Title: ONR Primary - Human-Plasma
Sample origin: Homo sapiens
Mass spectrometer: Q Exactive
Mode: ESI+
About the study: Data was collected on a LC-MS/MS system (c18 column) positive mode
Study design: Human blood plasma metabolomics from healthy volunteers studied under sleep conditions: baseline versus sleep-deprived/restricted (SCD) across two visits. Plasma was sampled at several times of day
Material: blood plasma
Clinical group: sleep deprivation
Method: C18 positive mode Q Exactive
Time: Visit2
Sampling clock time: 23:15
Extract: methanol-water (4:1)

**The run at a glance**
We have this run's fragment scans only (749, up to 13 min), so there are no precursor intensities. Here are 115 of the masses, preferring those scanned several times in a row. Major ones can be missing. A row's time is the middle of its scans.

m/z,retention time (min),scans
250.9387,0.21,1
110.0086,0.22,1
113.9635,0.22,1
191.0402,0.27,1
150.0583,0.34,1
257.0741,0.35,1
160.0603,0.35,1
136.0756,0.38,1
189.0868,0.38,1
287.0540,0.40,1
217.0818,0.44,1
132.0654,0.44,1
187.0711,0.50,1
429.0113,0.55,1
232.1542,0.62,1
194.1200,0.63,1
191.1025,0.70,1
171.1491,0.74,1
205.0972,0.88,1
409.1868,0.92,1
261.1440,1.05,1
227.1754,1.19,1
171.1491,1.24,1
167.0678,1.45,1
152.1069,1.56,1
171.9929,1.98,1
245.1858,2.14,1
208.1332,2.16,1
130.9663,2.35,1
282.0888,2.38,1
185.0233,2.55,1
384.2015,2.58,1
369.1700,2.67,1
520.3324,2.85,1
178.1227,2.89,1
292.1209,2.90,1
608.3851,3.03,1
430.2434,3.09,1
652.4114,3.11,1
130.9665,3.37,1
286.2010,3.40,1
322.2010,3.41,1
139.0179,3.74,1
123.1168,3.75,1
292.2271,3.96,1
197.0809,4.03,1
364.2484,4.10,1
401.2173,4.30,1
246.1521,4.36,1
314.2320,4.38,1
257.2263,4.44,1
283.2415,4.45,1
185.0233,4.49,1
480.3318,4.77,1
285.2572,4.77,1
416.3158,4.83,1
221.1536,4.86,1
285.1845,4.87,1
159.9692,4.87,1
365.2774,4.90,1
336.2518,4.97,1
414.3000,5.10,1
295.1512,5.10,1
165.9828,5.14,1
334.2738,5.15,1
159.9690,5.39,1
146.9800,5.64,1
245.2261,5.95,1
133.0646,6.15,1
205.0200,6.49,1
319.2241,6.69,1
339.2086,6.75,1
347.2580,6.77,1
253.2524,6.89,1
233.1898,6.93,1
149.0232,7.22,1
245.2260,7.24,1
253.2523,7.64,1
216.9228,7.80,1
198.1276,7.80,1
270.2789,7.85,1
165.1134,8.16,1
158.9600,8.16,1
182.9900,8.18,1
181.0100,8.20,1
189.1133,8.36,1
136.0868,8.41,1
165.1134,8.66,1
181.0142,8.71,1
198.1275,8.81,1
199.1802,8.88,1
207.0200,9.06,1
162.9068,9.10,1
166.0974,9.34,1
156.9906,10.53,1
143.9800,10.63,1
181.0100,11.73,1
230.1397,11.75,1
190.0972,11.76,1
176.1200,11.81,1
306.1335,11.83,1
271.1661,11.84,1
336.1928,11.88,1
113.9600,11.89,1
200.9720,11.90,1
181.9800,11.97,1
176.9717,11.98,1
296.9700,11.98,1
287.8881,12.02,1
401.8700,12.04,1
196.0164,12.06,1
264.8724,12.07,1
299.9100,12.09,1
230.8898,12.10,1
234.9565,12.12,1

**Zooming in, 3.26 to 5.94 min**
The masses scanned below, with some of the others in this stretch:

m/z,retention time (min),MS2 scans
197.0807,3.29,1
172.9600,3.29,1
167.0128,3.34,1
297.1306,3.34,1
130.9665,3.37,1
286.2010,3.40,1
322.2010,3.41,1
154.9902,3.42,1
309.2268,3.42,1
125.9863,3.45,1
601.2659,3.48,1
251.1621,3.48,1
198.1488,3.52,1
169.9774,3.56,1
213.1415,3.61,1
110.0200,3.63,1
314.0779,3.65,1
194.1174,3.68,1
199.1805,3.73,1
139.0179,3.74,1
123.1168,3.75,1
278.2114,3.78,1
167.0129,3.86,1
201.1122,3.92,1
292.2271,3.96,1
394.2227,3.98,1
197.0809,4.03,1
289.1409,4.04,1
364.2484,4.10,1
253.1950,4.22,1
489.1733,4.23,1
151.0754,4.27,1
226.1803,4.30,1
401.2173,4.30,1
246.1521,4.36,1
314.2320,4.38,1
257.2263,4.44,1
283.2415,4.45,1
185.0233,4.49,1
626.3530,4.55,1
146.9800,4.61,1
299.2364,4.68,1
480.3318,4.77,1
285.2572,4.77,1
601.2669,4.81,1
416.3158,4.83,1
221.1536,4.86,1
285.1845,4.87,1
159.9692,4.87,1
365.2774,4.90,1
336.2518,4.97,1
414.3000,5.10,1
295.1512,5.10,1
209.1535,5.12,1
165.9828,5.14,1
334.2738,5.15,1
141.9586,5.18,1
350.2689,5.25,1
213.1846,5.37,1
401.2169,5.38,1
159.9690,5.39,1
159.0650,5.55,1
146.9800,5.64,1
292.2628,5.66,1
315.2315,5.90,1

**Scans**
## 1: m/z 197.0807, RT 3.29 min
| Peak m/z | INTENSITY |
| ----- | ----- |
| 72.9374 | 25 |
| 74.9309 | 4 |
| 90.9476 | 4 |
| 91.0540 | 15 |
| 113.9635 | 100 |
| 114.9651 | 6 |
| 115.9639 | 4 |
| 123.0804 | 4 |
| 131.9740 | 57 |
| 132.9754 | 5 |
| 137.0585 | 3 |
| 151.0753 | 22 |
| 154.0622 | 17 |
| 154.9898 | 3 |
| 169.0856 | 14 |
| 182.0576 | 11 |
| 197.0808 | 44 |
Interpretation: Ion C10H13O4+, likely [M+H]+ of C10H12O4; structure open. Much of the strong signal is not assigned to this ion.

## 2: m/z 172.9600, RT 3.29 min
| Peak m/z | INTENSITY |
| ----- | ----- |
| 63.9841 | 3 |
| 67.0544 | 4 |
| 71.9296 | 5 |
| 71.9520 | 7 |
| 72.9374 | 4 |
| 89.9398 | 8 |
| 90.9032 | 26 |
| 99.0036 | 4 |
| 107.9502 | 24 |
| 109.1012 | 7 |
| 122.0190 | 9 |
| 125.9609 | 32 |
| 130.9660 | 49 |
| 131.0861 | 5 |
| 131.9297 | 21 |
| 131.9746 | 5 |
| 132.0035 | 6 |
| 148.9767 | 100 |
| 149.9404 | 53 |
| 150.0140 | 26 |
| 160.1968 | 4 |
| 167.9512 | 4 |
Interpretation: Likely inorganic or metal-containing ion. Confidence 0.80.

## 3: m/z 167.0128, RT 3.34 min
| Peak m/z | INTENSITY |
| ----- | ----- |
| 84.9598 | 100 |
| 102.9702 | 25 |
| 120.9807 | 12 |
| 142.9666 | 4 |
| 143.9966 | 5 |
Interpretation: Likely inorganic or metal-containing ion. Confidence 0.80.

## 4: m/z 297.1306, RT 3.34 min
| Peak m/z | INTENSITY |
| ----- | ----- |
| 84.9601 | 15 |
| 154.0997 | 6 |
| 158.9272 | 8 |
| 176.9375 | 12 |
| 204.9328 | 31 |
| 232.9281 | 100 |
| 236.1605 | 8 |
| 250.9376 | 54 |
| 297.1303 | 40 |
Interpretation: Likely inorganic or metal-containing ion. Confidence 0.80.

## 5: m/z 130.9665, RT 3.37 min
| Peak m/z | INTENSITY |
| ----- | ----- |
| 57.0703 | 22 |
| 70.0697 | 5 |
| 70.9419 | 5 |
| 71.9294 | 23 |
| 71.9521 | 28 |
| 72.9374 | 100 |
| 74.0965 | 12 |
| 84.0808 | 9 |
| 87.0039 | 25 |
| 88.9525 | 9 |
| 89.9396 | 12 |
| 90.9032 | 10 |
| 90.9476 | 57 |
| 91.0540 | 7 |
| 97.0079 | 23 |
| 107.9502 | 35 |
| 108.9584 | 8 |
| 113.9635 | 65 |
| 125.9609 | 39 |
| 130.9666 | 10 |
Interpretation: Likely inorganic or metal-containing ion. Confidence 0.80.

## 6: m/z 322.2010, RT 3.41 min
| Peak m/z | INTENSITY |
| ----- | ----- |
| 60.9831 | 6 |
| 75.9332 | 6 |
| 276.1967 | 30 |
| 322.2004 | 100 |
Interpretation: The ion is C18H28NO4+.

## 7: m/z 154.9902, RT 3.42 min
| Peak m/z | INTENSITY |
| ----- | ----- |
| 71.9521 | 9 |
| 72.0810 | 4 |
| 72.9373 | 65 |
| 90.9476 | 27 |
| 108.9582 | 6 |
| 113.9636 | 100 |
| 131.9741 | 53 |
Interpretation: Likely inorganic or metal-containing ion. Confidence 0.80.

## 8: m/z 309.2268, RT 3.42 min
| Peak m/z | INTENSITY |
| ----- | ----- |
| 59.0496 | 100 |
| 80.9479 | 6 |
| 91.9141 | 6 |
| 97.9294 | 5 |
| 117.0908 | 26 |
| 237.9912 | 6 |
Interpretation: Tentatively PPG (5), CC(O)COC(C)COC(C)COC(C)COC(C)CO (C15H32O6, [M+H]+). Confidence 0.64. Class: Organooxygen compounds.
Fragment ions:
  59.0496 C3H7O+
  117.0908 C6H13O2+
Candidates for C15H32O6 [M+H]+, with the chance of each:
  PPG (5), CC(O)COC(C)COC(C)COC(C)COC(C)CO, p=0.64
  CC(O)COCC(C)OC(C)COCC(C)OC(C)CO, p=0.05
  not listed, p=0.31

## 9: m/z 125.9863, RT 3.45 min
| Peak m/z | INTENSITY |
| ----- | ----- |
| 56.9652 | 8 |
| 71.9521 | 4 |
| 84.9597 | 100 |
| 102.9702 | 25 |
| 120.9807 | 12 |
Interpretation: Reads as calcium adduct ion (CaC3H4NO2+). Confidence 0.65.

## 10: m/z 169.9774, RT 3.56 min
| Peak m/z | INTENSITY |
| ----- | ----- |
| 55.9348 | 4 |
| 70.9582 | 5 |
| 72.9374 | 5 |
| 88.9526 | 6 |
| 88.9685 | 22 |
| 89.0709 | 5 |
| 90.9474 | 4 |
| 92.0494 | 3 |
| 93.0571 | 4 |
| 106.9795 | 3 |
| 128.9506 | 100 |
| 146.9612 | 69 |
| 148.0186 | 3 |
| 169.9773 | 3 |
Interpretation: Likely inorganic or metal-containing ion. Confidence 0.80.

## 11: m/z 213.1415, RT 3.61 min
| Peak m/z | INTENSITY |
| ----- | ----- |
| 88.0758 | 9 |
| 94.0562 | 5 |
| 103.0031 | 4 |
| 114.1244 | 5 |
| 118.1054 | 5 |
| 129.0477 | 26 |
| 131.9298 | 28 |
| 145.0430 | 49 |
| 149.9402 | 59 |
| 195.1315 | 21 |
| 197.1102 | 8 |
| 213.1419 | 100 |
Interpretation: Losses from the precursor: H2O to 195.1315. No formula scored well. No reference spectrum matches.

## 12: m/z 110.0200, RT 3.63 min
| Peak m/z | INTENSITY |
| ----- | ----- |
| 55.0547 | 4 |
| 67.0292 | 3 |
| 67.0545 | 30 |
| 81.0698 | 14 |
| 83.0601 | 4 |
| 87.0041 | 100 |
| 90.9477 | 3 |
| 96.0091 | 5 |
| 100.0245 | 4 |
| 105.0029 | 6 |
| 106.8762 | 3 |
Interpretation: Likely inorganic or metal-containing ion. A better scan would help confirm this. Confidence 0.90.

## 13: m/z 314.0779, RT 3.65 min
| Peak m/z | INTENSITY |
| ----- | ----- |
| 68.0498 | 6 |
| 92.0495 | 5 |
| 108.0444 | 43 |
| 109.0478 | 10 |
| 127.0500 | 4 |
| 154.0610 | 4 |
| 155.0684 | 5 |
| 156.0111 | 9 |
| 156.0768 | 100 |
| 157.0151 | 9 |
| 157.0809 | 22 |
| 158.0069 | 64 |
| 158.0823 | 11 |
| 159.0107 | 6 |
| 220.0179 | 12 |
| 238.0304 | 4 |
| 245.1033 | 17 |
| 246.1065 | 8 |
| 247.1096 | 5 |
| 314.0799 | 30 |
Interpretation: Low-mass fragments fit 156.0768 C6H10N3O2+, 108.0444 C6H6NO+, 92.0495 C6H6N+, 68.0498 C4H6N+. No formula scored well. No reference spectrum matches.

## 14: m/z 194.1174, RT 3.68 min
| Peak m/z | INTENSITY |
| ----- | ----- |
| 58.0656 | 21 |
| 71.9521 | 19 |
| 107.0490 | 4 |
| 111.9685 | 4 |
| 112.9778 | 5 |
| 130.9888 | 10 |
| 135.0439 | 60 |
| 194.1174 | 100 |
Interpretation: Ion C11H16NO2+, likely [M]+ of C11H16NO2; structure open. Confidence 0.81.
Fragment ions:
  58.0656 C3H8N+
  107.0490 C7H7O+
  135.0439 C8H7O2+
  194.1174 precursor
Candidates for C11H16NO2 [M]+, with the chance of each:
  (4-carboxyphenyl)methyl-trimethylazanium, C[N+](C)(C)Cc1ccc(C(=O)O)cc1, p=0.48
  (3-carboxyphenyl)methyl-trimethylazanium, C[N+](C)(C)Cc1cccc(C(=O)O)c1, p=0.03
  not listed, p=0.49

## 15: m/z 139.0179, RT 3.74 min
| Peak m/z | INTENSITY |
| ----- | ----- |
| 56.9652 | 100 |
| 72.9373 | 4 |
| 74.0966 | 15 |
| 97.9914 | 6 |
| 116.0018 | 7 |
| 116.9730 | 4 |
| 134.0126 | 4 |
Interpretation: Likely inorganic or metal-containing ion. Confidence 0.80.

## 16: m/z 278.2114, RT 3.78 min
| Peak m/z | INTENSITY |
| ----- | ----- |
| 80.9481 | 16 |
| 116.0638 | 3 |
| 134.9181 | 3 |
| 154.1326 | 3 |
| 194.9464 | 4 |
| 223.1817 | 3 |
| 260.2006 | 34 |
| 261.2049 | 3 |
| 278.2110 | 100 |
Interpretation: Ion C17H28NO2+, likely [M+H]+ of C17H27NO2; structure open. A better scan would help confirm this. Confidence 0.71.
Fragment ions:
  260.2006 C17H26NO+
  278.2110 precursor
Candidates for C17H27NO2 [M+H]+, with the chance of each:
  CC1CC(O)C23CC4CN(C)CCC4C2C(=O)CC3C1, p=0.06
  CC1CC2CC(=O)C3CCCN4CCCCC23C4(O)C1, p=0.04
  not listed, p=0.90

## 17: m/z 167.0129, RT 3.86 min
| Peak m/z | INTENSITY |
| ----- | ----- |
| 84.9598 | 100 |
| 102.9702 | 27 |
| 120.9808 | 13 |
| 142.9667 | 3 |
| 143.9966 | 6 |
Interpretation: Likely inorganic or metal-containing ion. Confidence 0.80.

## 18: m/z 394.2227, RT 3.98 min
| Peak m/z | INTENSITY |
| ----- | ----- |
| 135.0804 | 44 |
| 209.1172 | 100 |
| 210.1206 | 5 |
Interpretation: C21H28O6, seen as [M+NH4]+; assigned to Bisphenol A bis(2,3-dihydroxypropyl) ether, CC(C)(c1ccc(OCC(O)CO)cc1)c1ccc(OCC(O)CO)cc1. Confidence 0.90. Class: Benzene and substituted derivatives.
Fragment ions:
  135.0804 C9H11O+
  209.1172 C12H17O3+ (piece *C(C)(C)c1ccc(OCC(O)CO)cc1)
Candidates for C21H28O6 [M+NH4]+, with the chance of each:
  Bisphenol A bis(2,3-dihydroxypropyl) ether, CC(C)(c1ccc(OCC(O)CO)cc1)c1ccc(OCC(O)CO)cc1, p=0.90
  not listed, p=0.10

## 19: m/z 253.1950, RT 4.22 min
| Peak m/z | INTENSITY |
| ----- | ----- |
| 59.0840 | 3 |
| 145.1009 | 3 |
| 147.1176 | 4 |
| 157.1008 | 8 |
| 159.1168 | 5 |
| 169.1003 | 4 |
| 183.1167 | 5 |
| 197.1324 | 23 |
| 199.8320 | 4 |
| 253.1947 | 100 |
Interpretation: The ion is C19H25+. Confidence 1.00.
Fragment ions:
  145.1009 C11H13+
  147.1176 C11H15+
  157.1008 C12H13+
  159.1168 C12H15+
  169.1003 C13H13+
  183.1167 C14H15+
  197.1324 C15H17+
  253.1947 precursor

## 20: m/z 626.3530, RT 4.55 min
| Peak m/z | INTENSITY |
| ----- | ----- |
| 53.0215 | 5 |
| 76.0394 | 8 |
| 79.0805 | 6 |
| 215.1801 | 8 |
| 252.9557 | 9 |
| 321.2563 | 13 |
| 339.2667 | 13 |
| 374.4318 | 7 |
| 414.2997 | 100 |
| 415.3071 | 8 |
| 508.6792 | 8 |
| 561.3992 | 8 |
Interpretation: Ion C32H52NO11+, likely [M+H]+ of C32H51NO11; structure open. Confidence 0.91. Class: Steroids and steroid derivatives.
Fragment ions:
  76.0394 C2H6NO2+
  215.1801 C16H23+
  321.2563 C24H33+
  414.2997 C26H40NO3+
Candidates for C32H51NO11 [M+H]+, with the chance of each:
  Glycochenodeoxycholic acid 3-glucuronide, CC(CCC(=O)NCC(=O)O)C1CCC2C3C(O)CC4CC(OC5OC(C(=O)O)C(O)C(O)C5O)CCC4(C)C3CCC12C, p=0.24
  CC(CCC(=O)NCC(=O)O)C1CCC2C3CCC4CC(OC5OC(C(=O)O)C(O)C(O)C5O)CCC4(C)C3CC(O)C12C (in silico), p=0.11
  not listed, p=0.65

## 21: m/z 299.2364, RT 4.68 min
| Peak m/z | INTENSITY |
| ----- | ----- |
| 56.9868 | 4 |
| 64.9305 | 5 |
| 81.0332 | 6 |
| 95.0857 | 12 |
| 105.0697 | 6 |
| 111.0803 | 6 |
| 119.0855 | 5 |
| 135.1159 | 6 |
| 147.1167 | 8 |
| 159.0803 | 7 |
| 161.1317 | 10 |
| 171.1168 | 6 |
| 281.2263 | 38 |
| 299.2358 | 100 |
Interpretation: The ion is C21H31O+. Confidence 0.99. Class: Steroids and steroid derivatives.
Fragment ions:
  81.0332 C5H5O+
  95.0857 C7H11+
  105.0697 C8H9+
  111.0803 C7H11O+
  119.0855 C9H11+
  135.1159 C10H15+
  147.1167 C11H15+
  159.0803 C11H11O+
  161.1317 C12H17+
  171.1168 C13H15+
  281.2263 C21H29+
  299.2358 precursor

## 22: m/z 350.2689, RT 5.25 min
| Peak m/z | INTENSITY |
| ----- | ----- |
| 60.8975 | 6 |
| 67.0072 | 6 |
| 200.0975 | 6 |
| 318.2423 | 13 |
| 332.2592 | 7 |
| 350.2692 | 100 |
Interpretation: The ion is C21H36NO3+. Confidence 0.99.
Fragment ions:
  318.2423 C20H32NO2+
  332.2592 C21H34NO2+
  350.2692 precursor

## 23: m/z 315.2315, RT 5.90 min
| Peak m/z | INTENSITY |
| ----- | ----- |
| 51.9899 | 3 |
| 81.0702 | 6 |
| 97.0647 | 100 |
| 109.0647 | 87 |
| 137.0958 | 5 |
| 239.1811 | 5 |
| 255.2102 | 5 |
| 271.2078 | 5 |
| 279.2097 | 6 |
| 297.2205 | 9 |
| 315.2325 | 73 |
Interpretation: The ion is C21H31O2+. Confidence 1.00. Class: Steroids and steroid derivatives.
Fragment ions:
  81.0702 C6H9+
  97.0647 C6H9O+
  109.0647 C7H9O+
  137.0958 C9H13O+
  255.2102 C19H27+
  279.2097 C21H27+
  297.2205 C21H29O+
  315.2325 precursor

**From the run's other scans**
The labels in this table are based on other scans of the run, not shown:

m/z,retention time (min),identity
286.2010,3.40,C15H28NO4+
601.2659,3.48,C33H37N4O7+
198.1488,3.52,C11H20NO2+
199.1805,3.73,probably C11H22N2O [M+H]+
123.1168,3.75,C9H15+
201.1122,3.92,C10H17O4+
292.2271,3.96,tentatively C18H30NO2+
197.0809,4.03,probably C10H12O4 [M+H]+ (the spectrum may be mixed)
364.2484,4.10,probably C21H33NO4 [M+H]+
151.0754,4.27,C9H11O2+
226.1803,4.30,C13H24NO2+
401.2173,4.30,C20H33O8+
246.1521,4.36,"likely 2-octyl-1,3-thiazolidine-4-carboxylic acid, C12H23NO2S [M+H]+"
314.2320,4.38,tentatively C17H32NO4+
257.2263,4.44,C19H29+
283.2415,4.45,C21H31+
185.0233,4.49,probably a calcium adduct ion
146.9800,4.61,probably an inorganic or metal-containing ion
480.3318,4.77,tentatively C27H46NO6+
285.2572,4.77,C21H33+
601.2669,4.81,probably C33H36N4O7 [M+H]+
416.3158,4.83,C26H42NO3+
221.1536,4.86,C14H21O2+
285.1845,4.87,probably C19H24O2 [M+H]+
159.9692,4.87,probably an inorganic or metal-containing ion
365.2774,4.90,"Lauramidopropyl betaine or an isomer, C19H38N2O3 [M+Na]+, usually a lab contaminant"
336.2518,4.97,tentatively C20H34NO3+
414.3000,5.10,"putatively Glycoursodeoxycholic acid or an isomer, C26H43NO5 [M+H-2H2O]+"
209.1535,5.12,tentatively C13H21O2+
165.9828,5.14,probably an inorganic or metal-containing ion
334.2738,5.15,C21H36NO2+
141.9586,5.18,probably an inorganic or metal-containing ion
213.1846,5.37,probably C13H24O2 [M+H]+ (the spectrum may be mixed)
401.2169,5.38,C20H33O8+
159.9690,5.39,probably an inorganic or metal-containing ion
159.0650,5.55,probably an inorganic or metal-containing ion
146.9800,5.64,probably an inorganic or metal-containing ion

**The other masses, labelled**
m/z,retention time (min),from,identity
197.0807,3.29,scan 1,probably C10H12O4 [M+H]+ (the spectrum may be mixed)
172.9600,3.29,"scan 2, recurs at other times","probably an inorganic or metal-containing ion (perhaps background, or a peak's tail)"
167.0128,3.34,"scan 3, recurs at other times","probably an inorganic or metal-containing ion (perhaps background, or a peak's tail)"
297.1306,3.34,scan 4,probably an inorganic or metal-containing ion
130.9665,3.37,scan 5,probably an inorganic or metal-containing ion
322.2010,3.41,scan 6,probably C18H28NO4+
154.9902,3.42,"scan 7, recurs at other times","probably an inorganic or metal-containing ion (perhaps background, or a peak's tail)"
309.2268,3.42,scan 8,"tentatively PPG (5), C15H32O6 [M+H]+, usually a lab contaminant"
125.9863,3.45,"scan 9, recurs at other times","probably a calcium adduct ion (perhaps background, or a peak's tail)"
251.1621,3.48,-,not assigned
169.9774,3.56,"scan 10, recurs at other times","probably an inorganic or metal-containing ion (perhaps background, or a peak's tail)"
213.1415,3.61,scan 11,not assigned
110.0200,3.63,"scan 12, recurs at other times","probably an inorganic or metal-containing ion (perhaps background, or a peak's tail)"
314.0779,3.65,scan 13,not assigned
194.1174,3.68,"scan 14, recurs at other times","probably C11H16NO2 [M]+ (perhaps background, or a peak's tail)"
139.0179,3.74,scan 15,probably an inorganic or metal-containing ion
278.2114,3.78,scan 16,probably C17H27NO2 [M+H]+
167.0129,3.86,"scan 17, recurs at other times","probably an inorganic or metal-containing ion (perhaps background, or a peak's tail)"
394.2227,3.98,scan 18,"Bisphenol A bis(2,3-dihydroxypropyl) ether, C21H28O6 [M+NH4]+, usually a lab contaminant"
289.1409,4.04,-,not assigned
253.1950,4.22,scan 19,C19H25+
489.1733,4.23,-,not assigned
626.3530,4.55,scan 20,probably C32H51NO11 [M+H]+
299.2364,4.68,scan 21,C21H31O+
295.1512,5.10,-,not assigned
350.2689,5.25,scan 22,C21H36NO3+
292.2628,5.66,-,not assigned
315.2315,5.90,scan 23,C21H31O2+